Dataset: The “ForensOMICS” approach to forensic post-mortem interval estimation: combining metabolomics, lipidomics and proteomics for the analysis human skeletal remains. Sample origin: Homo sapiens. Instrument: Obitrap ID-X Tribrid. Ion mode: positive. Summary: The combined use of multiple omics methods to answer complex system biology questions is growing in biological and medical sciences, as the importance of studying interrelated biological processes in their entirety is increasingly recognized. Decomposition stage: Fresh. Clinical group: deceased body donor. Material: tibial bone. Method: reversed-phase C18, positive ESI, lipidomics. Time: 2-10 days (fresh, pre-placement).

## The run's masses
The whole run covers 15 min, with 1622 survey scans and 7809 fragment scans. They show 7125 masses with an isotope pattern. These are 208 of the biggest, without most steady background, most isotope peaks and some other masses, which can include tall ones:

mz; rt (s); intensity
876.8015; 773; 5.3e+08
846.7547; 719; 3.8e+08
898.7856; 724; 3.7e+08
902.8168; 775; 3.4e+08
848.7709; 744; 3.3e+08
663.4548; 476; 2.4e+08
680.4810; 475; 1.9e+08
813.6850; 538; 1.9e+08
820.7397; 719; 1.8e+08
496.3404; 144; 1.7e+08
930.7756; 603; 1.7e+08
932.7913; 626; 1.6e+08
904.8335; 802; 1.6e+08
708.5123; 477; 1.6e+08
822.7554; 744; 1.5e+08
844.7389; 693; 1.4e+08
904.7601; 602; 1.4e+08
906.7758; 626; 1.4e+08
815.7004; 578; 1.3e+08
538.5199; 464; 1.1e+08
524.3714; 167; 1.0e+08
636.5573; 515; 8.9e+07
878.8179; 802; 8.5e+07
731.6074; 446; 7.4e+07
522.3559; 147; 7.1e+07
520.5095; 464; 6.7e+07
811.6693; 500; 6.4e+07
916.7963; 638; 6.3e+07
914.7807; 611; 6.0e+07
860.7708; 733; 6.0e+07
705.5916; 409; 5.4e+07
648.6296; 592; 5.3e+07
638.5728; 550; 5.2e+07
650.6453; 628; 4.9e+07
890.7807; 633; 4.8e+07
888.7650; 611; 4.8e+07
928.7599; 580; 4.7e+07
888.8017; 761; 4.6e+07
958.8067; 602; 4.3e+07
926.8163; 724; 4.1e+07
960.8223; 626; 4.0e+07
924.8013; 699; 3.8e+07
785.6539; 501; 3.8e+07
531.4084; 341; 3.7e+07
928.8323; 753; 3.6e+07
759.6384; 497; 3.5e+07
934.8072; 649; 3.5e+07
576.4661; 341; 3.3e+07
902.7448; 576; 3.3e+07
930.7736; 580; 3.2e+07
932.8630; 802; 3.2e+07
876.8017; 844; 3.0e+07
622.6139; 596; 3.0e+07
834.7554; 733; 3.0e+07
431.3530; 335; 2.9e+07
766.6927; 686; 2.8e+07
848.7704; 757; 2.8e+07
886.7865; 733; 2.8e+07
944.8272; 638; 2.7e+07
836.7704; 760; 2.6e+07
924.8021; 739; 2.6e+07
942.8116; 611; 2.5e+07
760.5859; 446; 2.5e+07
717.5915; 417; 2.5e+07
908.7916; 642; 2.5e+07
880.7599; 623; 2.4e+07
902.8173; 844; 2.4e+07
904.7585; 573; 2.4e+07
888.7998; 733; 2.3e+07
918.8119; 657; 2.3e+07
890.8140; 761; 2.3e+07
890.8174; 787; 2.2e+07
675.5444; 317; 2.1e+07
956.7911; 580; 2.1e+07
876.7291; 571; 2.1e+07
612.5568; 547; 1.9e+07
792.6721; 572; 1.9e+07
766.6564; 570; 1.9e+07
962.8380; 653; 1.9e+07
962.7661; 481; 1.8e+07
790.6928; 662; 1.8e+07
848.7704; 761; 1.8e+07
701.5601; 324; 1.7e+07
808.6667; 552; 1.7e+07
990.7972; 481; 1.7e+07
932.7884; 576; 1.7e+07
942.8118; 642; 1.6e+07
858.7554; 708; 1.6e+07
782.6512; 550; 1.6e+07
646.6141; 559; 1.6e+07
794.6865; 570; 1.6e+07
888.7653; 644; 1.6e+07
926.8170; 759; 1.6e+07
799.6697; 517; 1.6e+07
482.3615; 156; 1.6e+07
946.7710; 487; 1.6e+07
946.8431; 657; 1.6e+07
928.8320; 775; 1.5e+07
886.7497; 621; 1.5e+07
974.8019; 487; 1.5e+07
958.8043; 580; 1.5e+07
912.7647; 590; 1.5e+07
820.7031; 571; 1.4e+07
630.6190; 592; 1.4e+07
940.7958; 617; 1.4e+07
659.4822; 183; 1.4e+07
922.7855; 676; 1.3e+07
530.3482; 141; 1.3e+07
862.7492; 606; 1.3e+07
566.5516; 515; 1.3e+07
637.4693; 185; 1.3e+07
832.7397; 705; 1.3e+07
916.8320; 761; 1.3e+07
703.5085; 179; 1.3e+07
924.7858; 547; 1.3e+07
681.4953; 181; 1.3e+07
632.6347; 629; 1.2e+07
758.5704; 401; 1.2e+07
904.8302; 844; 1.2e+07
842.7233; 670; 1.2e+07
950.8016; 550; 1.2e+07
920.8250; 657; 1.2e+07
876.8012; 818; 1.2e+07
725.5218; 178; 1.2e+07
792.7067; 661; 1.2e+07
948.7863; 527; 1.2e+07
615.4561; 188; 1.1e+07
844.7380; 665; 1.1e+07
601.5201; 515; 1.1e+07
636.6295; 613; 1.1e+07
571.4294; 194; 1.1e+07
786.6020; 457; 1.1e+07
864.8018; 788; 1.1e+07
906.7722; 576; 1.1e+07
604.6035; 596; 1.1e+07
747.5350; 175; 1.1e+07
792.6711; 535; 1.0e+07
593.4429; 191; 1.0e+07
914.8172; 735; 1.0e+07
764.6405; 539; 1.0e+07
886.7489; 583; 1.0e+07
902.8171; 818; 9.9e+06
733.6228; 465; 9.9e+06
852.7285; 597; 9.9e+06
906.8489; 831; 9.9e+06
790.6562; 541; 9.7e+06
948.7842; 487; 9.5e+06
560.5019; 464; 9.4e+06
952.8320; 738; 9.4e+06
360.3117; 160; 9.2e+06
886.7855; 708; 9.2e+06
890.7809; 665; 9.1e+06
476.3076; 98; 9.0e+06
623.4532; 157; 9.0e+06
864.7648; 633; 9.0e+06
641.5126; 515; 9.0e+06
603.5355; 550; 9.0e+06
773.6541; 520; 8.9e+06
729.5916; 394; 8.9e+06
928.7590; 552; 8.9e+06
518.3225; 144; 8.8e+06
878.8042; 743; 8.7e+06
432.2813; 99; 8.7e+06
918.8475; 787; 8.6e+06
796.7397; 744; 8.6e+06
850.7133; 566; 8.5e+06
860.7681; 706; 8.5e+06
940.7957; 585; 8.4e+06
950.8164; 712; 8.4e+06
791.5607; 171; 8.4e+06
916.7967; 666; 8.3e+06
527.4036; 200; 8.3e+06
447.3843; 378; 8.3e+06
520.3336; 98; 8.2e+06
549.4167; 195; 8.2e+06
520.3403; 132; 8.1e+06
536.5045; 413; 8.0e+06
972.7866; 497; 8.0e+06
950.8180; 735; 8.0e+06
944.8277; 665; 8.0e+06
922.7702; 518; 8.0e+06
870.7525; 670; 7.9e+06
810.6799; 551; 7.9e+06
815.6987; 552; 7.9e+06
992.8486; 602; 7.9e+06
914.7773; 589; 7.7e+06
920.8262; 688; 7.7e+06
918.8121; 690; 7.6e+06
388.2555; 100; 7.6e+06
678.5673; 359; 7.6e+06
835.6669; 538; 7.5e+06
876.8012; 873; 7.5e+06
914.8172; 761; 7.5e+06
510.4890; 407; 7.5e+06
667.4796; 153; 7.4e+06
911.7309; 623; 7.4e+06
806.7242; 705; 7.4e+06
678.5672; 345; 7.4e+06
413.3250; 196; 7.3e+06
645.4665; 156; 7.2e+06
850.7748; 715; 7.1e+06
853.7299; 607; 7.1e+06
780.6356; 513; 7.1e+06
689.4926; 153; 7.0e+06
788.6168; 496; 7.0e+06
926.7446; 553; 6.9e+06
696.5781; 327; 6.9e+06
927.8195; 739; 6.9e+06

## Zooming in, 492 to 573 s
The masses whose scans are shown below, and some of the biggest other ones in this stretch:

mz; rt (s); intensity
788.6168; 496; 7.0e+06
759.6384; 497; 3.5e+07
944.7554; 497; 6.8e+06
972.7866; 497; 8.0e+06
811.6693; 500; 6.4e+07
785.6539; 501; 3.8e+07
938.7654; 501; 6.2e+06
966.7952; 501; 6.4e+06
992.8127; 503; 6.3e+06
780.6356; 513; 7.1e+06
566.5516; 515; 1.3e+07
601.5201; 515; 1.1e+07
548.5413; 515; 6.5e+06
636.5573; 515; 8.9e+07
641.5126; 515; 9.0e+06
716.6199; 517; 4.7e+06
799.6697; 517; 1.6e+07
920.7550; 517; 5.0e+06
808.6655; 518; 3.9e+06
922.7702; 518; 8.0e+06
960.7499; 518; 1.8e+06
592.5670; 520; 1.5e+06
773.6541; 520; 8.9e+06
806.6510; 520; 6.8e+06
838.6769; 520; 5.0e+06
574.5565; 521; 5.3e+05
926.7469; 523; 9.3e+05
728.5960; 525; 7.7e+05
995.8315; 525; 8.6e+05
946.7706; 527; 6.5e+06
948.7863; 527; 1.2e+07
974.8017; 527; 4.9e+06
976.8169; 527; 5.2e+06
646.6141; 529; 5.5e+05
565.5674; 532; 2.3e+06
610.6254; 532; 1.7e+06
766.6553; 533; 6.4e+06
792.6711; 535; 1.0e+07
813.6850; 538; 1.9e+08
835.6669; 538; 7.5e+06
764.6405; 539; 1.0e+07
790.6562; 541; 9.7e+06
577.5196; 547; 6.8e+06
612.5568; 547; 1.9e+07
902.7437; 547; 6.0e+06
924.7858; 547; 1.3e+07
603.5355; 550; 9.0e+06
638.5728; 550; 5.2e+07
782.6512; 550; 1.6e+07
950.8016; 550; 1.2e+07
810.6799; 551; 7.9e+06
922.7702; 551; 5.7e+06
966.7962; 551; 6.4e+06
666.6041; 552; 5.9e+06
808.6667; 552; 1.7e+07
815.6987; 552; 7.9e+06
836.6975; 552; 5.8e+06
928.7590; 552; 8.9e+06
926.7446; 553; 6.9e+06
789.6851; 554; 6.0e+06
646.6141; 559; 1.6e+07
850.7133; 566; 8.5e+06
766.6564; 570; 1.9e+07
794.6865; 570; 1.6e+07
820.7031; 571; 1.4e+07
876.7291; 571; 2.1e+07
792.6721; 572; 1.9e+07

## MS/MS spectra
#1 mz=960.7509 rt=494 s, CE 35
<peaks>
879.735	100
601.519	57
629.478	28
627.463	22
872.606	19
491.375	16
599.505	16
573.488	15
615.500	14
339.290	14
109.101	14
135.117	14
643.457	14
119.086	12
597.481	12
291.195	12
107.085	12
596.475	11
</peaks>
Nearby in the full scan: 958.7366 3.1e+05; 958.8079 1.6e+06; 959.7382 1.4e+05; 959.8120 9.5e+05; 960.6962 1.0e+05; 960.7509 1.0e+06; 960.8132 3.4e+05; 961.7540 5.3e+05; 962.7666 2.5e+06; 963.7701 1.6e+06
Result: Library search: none. No confident formula. By mass alone: 135.117 C10H15+, 119.086 C9H11+, 109.101 C8H13+, 107.085 C8H11+.

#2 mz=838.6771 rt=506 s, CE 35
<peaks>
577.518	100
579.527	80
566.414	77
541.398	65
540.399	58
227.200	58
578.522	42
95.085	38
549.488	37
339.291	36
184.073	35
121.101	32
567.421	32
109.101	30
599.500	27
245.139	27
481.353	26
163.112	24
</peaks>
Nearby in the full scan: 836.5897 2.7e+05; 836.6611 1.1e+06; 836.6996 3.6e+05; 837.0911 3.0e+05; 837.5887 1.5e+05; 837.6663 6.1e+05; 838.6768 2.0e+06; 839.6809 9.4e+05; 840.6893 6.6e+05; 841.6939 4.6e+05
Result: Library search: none. No confident formula. By mass alone: 163.112 C11H15O+, 121.101 C9H13+, 109.101 C8H13+, 95.085 C7H11+.

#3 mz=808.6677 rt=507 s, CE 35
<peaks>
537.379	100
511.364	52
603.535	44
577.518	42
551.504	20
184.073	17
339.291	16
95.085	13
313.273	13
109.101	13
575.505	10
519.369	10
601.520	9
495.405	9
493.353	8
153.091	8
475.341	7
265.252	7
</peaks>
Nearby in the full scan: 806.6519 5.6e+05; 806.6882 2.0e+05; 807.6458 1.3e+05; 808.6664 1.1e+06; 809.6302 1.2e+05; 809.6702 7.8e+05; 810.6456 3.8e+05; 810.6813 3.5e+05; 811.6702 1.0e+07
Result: Tentative composition C48H90NO8+.
Peak formulas, by exact mass: 95.085 = C7H11+; 109.101 = C8H13+; 153.091 = C9H13O2+; 265.252 = C18H33O+; 313.273 = C19H37O3+; 339.291 = C24H37N+•; 493.353 = C29H49O6+; 495.405 = C30H55O5+; 511.364 = C29H51O7+; 537.379 = C31H53O7+; 551.504 = C35H67O4+; 575.505 = C37H67O4+; 577.518 = C37H69O4+; 601.520 = C39H69O4+; 603.535 = C39H71O4+

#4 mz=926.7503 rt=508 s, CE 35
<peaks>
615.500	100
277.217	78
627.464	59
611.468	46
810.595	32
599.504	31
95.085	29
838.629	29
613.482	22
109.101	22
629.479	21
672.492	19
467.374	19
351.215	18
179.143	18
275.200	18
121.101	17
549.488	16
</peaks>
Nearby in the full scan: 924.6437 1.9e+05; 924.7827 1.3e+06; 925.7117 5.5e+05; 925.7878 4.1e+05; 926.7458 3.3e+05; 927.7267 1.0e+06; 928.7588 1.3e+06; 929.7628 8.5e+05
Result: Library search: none. No confident formula. By mass alone: 121.101 C9H13+, 109.101 C8H13+, 95.085 C7H11+.

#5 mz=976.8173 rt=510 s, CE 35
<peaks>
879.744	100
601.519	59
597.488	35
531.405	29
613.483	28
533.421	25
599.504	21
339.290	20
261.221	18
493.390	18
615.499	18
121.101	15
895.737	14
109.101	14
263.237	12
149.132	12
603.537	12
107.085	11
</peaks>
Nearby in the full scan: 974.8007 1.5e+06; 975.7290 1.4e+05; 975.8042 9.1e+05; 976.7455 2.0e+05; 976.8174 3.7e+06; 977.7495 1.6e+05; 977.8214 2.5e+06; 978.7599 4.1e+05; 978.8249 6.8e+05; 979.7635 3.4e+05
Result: Tentative composition C59H110NO9+.
Peak formulas, by exact mass: 107.085 = C8H11+; 109.101 = C8H13+; 121.101 = C9H13+; 149.132 = C11H17+; 261.221 = C18H29O+; 263.237 = C18H31O+; 339.290 = C21H39O3+; 493.390 = C30H53O5+; 599.504 = C39H67O4+; 601.519 = C39H69O4+; 603.537 = C39H71O4+; 615.499 = C39H67O5+; 879.744 = C57H99O6+; 895.737 = C57H99O7+

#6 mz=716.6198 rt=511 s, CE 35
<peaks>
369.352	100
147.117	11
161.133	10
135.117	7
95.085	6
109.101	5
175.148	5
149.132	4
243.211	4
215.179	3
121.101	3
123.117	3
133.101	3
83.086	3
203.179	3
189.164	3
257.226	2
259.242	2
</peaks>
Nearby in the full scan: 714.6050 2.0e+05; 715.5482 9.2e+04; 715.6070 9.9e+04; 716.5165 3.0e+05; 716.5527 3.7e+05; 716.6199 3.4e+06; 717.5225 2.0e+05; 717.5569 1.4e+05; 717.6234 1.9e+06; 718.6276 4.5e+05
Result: Level 4: C45H78O5 | [M+NH4]+.
Peak formulas, by exact mass: 95.085 = C7H11+; 109.101 = C8H13+; 135.117 = C10H15+; 147.117 = C11H15+; 149.132 = C11H17+; 161.133 = C12H17+; 175.148 = C13H19+; 243.211 = C18H27+; 369.352 = C27H45+

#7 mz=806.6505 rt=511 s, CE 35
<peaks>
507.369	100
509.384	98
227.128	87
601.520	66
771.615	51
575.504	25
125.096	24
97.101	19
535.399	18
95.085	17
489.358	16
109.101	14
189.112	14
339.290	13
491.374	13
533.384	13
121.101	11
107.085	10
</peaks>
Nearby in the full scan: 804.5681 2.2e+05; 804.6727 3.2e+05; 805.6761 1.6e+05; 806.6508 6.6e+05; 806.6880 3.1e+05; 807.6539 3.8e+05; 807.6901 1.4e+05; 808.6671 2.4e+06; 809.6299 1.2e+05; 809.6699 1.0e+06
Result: Tentative composition C48H88NO8+.
Peak formulas, by exact mass: 95.085 = C7H11+; 97.101 = C7H13+; 107.085 = C8H11+; 109.101 = C8H13+; 121.101 = C9H13+; 125.096 = C8H13O+; 189.112 = C9H17O4+; 227.128 = C12H19O4+; 339.290 = C21H39O3+; 489.358 = C30H49O5+; 491.374 = C30H51O5+; 507.369 = C30H51O6+; 509.384 = C30H53O6+; 533.384 = C32H53O6+; 535.399 = C32H55O6+; 575.504 = C37H67O4+; 601.520 = C39H69O4+; 771.615 = C48H83O7+ (H2O + NH3 lost)

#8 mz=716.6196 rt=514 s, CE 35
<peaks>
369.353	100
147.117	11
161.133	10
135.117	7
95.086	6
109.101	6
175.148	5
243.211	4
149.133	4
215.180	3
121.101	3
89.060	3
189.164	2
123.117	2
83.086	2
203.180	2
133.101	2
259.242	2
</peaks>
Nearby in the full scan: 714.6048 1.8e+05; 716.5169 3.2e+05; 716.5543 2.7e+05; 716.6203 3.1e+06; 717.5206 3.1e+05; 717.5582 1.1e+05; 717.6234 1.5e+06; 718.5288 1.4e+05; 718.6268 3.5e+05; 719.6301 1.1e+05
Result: C45H82NO5+ fits the precursor's mass; [M+NH4]+ of C45H78O5. Structure not assigned.
Peak formulas, by exact mass: 95.086 = C7H11+; 109.101 = C8H13+; 135.117 = C10H15+; 147.117 = C11H15+; 149.133 = C11H17+; 161.133 = C12H17+; 175.148 = C13H19+; 243.211 = C18H27+; 369.353 = C27H45+

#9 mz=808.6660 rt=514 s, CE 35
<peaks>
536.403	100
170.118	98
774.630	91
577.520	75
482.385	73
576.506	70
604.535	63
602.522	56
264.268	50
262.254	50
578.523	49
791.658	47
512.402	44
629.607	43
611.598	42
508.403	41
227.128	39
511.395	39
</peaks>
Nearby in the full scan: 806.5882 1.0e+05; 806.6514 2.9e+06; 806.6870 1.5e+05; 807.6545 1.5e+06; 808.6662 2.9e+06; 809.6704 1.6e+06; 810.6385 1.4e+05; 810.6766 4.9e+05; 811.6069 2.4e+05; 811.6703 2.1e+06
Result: HexCer 42:3;O2, C48H89NO8, [M+H]+; hexosylceramide by its class-specific fragments.
Peak formulas, by exact mass: 170.118 = C9H16NO2+; 227.128 = C12H19O4+; 262.254 = C18H32N+; 264.268 = C18H34N+; 482.385 = C28H52NO5+; 577.520 = C37H69O4+; 611.598 = C39H79O4+; 629.607 = C39H81O5+

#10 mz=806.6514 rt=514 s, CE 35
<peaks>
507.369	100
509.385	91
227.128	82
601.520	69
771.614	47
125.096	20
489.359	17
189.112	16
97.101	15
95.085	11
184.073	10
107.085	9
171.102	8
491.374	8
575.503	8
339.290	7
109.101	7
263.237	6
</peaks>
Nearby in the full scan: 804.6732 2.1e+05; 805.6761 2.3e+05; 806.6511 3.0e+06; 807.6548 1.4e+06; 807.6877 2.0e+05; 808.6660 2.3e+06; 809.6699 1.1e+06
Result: Tentative composition C48H88NO8+.
Peak formulas, by exact mass: 95.085 = C7H11+; 97.101 = C7H13+; 107.085 = C8H11+; 109.101 = C8H13+; 125.096 = C8H13O+; 171.102 = C9H15O3+; 189.112 = C9H17O4+; 227.128 = C12H19O4+; 263.237 = C18H31O+; 339.290 = C21H39O3+; 489.359 = C30H49O5+; 491.374 = C30H51O5+; 507.369 = C30H51O6+; 509.385 = C30H53O6+; 575.503 = C37H67O4+; 601.520 = C39H69O4+; 771.614 = C48H83O7+ (H2O + NH3 lost)

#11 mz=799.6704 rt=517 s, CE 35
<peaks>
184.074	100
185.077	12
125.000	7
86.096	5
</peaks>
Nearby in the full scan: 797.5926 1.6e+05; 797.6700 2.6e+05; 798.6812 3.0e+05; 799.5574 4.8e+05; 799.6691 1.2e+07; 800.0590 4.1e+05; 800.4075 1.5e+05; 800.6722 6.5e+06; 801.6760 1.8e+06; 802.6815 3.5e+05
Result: [M+H]+ of SM 41:2;O2, C46H91N2O6P.
Peak formulas, by exact mass: 86.096 = C5H12N+; 125.000 = C2H6O4P+; 184.074 = C5H15NO4P+

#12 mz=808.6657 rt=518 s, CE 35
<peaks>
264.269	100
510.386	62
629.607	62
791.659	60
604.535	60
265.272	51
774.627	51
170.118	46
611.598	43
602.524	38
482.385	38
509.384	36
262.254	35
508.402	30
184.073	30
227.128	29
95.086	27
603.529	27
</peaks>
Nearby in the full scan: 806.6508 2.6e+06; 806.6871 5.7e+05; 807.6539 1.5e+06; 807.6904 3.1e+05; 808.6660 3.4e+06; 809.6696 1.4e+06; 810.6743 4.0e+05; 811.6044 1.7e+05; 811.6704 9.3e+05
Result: HexCer 42:3;O2, C48H89NO8, [M+H]+; hexosylceramide by its class-specific fragments. Only the total of carbons and double bonds is known.
Peak formulas, by exact mass: 95.086 = C7H11+; 170.118 = C9H16NO2+; 227.128 = C12H19O4+; 262.254 = C18H32N+; 264.269 = C18H34N+; 482.385 = C28H52NO5+; 509.384 = C30H53O6+; 602.524 = C39H70O4+•; 611.598 = C39H79O4+; 629.607 = C39H81O5+; 774.627 = C47H84NO7+

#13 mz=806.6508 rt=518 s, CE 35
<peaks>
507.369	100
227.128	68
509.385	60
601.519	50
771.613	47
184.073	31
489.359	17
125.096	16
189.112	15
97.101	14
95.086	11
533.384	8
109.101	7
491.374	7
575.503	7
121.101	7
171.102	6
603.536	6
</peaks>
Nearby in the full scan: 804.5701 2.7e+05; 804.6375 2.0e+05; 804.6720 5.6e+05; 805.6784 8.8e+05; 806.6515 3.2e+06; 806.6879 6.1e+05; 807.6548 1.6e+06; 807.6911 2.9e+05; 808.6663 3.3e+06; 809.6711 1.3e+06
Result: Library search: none. No confident formula. Neutral losses: H2O + NH3 to 771.613. By mass alone: 171.102 C9H15O3+, 125.096 C8H13O+, 121.101 C9H13+, 109.101 C8H13+, 97.101 C7H13+, 95.086 C7H11+.

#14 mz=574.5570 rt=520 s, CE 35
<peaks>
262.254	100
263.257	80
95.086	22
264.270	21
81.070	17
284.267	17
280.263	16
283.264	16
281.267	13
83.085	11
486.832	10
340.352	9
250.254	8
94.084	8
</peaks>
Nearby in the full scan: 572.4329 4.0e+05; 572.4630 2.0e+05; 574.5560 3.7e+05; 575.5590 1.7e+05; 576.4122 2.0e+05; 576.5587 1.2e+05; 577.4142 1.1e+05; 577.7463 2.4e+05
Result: Tentative composition C38H72NO2+.
Peak formulas, by exact mass: 81.070 = C6H9+; 83.085 = C6H11+; 95.086 = C7H11+; 262.254 = C18H32N+; 280.263 = C18H34NO+; 283.264 = C18H35O2+

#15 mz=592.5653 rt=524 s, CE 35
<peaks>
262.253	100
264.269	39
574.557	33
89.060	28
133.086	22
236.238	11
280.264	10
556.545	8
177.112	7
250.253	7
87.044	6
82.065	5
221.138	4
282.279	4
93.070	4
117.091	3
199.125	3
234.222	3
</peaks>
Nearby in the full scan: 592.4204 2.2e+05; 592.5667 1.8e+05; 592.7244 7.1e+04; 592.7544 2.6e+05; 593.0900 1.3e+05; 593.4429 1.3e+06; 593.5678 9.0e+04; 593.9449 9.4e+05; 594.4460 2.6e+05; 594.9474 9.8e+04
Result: A weak lead: Cer 38:2;O2, C38H73NO3, [M+H]+. The spectrum may be mixed.
Peak formulas, by exact mass: 82.065 = C5H8N+; 87.044 = C4H7O2+; 236.238 = C16H30N+; 250.253 = C17H32N+; 262.253 = C18H32N+; 264.269 = C18H34N+; 280.264 = C18H34NO+; 282.279 = C18H36NO+; 556.545 = C38H70NO+ (2 H2O lost); 574.557 = C38H72NO2+ (H2O lost)

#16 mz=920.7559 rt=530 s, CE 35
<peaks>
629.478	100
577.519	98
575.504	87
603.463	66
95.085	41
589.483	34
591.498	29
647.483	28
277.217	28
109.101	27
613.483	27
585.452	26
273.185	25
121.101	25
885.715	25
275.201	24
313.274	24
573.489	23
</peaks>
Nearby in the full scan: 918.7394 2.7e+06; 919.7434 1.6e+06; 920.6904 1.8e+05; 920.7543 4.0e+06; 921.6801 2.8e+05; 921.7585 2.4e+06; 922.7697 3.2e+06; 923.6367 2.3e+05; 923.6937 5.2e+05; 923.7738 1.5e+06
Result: Tentative composition C55H102NO9+.
Peak formulas, by exact mass: 95.085 = C7H11+; 109.101 = C8H13+; 121.101 = C9H13+; 273.185 = C18H25O2+; 275.201 = C18H27O2+; 277.217 = C18H29O2+; 313.274 = C19H37O3+; 573.489 = C37H65O4+; 575.504 = C37H67O4+; 577.519 = C37H69O4+; 589.483 = C37H65O5+; 591.498 = C37H67O5+; 603.463 = C37H63O6+; 885.715 = C55H97O8+ (H2O + NH3 lost)

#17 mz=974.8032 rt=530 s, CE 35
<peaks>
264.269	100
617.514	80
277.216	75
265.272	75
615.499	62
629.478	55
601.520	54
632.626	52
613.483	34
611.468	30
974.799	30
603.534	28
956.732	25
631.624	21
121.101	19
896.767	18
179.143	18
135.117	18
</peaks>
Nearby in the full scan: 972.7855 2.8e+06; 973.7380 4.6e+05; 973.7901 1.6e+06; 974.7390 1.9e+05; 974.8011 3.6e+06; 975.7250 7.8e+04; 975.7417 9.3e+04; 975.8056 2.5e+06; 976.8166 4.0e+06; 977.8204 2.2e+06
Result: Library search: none. No confident formula. By mass alone: 135.117 C10H15+, 121.101 C9H13+.

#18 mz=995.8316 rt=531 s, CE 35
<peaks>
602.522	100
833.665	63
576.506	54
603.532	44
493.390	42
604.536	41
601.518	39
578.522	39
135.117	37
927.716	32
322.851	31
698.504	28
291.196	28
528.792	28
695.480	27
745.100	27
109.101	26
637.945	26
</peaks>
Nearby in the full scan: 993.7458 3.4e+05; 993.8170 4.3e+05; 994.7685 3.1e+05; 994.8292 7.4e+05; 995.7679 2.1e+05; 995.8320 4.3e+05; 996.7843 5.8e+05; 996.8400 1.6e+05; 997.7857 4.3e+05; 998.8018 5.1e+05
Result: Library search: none. No confident formula. By mass alone: 135.117 C10H15+, 109.101 C8H13+.

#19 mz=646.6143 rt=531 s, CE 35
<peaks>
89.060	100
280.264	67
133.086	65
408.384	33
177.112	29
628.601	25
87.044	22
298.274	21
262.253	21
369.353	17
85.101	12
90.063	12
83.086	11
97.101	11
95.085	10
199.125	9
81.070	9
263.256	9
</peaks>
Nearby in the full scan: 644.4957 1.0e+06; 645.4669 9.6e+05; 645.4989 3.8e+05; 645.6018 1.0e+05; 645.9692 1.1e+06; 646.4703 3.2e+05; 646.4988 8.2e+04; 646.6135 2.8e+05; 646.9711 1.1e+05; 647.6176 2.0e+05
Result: Tentative composition C42H80NO3+. The spectrum may be mixed.
Peak formulas, by exact mass: 81.070 = C6H9+; 83.086 = C6H11+; 85.101 = C6H13+; 87.044 = C4H7O2+; 95.085 = C7H11+; 97.101 = C7H13+; 262.253 = C18H32N+; 280.264 = C18H34NO+; 298.274 = C18H36NO2+; 408.384 = C26H50NO2+; 628.601 = C42H78NO2+ (H2O lost)

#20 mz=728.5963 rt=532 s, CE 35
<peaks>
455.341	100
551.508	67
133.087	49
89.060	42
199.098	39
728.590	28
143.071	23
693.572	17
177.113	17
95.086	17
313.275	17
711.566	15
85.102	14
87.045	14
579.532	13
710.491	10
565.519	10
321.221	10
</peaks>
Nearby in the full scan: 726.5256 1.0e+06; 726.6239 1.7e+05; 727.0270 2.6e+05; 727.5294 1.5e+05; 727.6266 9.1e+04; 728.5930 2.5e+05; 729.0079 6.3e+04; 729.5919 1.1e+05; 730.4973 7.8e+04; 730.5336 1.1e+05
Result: Tentative composition C42H80NO8+. The selected precursor is its M+2 isotope peak.

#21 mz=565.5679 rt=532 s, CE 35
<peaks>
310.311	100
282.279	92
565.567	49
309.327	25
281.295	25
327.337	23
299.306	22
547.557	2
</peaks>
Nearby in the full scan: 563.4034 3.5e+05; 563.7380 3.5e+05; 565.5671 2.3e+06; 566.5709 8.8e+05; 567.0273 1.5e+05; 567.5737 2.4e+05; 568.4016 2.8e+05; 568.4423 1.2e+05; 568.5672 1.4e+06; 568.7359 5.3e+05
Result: Likely N-[2-(hexadecanoylamino)ethyl]octadecanamide, CCCCCCCCCCCCCCCCCC(=O)NCCNC(=O)CCCCCCCCCCCCCCC or a close isomer (C36H72N2O2, [M+H]+). Class: Fatty Acyls.
Peak formulas, by exact mass: 281.295 = C18H37N2+; 282.279 = C18H36NO+; 299.306 = C18H39N2O+; 309.327 = C20H41N2+; 310.311 = C20H40NO+; 327.337 = C20H43N2O+; 565.567 = C36H73N2O2+ (precursor)

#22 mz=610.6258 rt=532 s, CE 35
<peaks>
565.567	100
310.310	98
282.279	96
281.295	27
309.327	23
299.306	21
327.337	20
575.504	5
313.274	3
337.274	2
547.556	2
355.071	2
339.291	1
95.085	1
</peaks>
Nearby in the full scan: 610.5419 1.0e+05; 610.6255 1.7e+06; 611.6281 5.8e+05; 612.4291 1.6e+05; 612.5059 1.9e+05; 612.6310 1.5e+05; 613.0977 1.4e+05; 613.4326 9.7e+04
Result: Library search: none. Formula candidates: C38H80N3O2+, score 0.83. Top candidate: [M+H]+ of C38H79N3O2. Under C38H80N3O2+: fragment formulas: 565.567 C36H73N2O2+, 327.337 C20H43N2O+, 310.310 C20H40NO+, 309.327 C20H41N2+, 299.306 C18H39N2O+, 282.279 C18H36NO+, 281.295 C18H37N2+. Neutral losses: C2H7N to 565.567.

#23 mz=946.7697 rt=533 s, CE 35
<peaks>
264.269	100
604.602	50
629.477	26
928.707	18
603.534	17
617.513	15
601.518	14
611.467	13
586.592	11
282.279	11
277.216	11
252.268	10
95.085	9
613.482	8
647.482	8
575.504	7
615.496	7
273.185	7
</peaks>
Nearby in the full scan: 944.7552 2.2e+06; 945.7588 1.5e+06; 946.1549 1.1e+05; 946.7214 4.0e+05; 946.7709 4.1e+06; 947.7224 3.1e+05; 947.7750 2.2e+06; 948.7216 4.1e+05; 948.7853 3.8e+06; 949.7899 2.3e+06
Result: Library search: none. No confident formula. By mass alone: 95.085 C7H11+.

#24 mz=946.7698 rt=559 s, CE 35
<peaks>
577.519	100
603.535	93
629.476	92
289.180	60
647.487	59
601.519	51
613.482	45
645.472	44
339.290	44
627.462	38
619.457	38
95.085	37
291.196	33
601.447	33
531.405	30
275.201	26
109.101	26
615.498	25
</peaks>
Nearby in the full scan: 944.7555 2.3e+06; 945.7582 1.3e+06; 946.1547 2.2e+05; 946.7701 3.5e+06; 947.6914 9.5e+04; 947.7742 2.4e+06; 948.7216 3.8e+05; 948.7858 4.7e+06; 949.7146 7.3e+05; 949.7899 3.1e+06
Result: Tentative composition C55H105NNaO9+. This ion alone may not settle the call.
Peak formulas, by exact mass: 95.085 = C7H11+; 109.101 = C8H13+; 275.201 = C18H27O2+; 289.180 = C18H25O3+; 291.196 = C18H27O3+; 339.290 = C21H39O3+; 577.519 = C37H69O4+; 601.519 = C39H69O4+; 603.535 = C39H71O4+; 615.498 = C37H68NaO5+; 629.476 = C37H66NaO6+; 645.472 = C37H66NaO7+; 647.487 = C37H68NaO7+

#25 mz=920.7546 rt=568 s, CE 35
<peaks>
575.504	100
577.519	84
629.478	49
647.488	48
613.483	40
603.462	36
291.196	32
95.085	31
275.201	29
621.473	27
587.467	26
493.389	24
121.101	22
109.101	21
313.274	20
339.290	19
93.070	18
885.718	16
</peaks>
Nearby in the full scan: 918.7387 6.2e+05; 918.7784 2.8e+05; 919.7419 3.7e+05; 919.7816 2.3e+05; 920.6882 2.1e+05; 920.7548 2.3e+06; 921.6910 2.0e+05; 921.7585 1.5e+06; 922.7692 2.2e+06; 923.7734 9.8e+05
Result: C55H102NO9+; most likely C55H98O9 as [M+NH4]+. No structure assigned. Class: Glycerolipids.
Peak formulas, by exact mass: 93.070 = C7H9+; 95.085 = C7H11+; 109.101 = C8H13+; 121.101 = C9H13+; 275.201 = C18H27O2+; 291.196 = C18H27O3+; 313.274 = C19H37O3+; 339.290 = C21H39O3+; 493.389 = C30H53O5+; 575.504 = C37H67O4+; 577.519 = C37H69O4+; 587.467 = C37H63O5+; 603.462 = C37H63O6+; 621.473 = C37H65O7+; 647.488 = C39H67O7+; 885.718 = C55H97O8+ (H2O + NH3 lost)

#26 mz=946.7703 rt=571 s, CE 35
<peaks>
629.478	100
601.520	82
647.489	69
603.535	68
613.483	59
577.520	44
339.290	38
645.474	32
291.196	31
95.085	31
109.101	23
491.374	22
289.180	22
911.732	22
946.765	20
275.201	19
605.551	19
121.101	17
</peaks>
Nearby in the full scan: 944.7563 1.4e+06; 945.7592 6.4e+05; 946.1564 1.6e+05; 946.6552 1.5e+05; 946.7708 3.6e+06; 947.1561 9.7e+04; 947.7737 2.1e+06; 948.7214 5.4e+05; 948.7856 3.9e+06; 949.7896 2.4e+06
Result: Tentative composition C57H104NO9+.
Peak formulas, by exact mass: 95.085 = C7H11+; 109.101 = C8H13+; 121.101 = C9H13+; 275.201 = C18H27O2+; 289.180 = C18H25O3+; 291.196 = C18H27O3+; 339.290 = C21H39O3+; 491.374 = C30H51O5+; 577.520 = C37H69O4+; 601.520 = C39H69O4+; 603.535 = C39H71O4+; 605.551 = C39H73O4+; 613.483 = C39H65O5+; 629.478 = C39H65O6+; 645.474 = C39H65O7+; 647.489 = C39H67O7+; 911.732 = C57H99O8+ (H2O + NH3 lost); 946.765 = C57H104NO9+ (precursor)

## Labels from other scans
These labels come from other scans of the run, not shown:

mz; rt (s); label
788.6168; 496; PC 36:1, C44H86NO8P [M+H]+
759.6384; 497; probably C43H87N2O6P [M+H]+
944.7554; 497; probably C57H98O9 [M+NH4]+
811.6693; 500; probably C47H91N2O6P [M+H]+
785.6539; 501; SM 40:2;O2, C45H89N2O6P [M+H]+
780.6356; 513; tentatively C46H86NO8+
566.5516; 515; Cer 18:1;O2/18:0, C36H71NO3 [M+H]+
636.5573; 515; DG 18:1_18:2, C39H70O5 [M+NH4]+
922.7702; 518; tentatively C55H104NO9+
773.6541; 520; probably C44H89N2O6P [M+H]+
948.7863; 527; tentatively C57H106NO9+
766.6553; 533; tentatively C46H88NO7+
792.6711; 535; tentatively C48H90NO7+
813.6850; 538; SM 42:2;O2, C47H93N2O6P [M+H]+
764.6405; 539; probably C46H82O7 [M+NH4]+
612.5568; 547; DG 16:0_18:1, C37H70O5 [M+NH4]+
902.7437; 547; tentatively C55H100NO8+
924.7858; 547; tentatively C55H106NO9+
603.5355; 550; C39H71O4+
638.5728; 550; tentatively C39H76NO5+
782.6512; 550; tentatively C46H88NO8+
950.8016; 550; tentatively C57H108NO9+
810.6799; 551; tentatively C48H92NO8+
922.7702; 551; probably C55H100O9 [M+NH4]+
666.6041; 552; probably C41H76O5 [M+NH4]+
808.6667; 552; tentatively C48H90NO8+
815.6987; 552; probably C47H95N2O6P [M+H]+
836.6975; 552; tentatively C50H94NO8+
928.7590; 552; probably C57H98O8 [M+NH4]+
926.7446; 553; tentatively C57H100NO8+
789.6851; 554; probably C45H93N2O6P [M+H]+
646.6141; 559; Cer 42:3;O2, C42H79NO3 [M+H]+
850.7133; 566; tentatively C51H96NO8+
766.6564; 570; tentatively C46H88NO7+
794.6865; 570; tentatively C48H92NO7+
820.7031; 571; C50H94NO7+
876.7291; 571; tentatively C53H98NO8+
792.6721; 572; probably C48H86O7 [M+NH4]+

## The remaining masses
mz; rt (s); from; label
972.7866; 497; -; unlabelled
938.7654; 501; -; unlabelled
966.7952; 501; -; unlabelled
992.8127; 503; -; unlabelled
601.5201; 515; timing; probably [M+H-H2O]+ of the molecule that gives 636.5573 (DG 18:1_18:2)
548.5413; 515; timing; probably [M+H-H2O]+ of the molecule that gives 566.5516 (Cer 18:1;O2/18:0)
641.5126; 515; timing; probably [M+Na]+ of the molecule that gives 636.5573 (DG 18:1_18:2)
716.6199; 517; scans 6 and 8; probably C45H78O5 [M+NH4]+
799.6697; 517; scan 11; SM 41:2;O2, C46H91N2O6P [M+H]+
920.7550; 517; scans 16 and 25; probably C55H98O9 [M+NH4]+
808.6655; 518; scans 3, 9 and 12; HexCer 42:3;O2, C48H89NO8 [M+H]+
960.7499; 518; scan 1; unlabelled
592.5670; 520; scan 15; tentatively Cer 38:2;O2, C38H73NO3 [M+H]+ (the spectrum may be mixed)
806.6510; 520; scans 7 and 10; tentatively C48H88NO8+
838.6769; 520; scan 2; unlabelled
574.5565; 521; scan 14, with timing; probably [M+H-H2O]+ of the molecule that gives 592.5670 (tentatively Cer 38:2;O2)
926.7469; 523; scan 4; unlabelled
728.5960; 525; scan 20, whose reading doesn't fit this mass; unlabelled
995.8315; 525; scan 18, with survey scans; probably an isotope peak of 994.8262
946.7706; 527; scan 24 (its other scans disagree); tentatively C55H105NNaO9+
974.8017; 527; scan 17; unlabelled
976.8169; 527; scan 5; tentatively C59H110NO9+
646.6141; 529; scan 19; tentatively C42H80NO3+ (the spectrum may be mixed)
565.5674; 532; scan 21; likely N-[2-(hexadecanoylamino)ethyl]octadecanamide or an isomer, C36H72N2O2 [M+H]+, usually a lab contaminant
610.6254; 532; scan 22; unlabelled
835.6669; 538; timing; probably [M+Na]+ of the molecule that gives 813.6850 (SM 42:2;O2)
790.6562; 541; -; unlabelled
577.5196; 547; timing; probably [M+H-H2O]+ of the molecule that gives 612.5568 (DG 16:0_18:1)
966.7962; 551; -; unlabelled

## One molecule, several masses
- At 515 s, 2 masses probably come from one molecule, Cer 18:1;O2/18:0 (C36H71NO3): 566.5516 [M+H]+ and 548.5413 [M+H-H2O]+.
- At 515 s, 3 masses probably come from one molecule, DG 18:1_18:2 (C39H70O5): 636.5573 [M+NH4]+, 641.5126 [M+Na]+ and 601.5201 [M+H-H2O]+.
- At 520 s, 2 masses probably come from one molecule, tentatively Cer 38:2;O2 (C38H73NO3): 592.5670 [M+H]+ and 574.5565 [M+H-H2O]+.
- At 538 s, 2 masses probably come from one molecule, SM 42:2;O2 (C47H93N2O6P): 813.6850 [M+H]+ and 835.6669 [M+Na]+.
- At 547 s, 2 masses probably come from one molecule, DG 16:0_18:1 (C37H70O5): 612.5568 [M+NH4]+ and 577.5196 [M+H-H2O]+.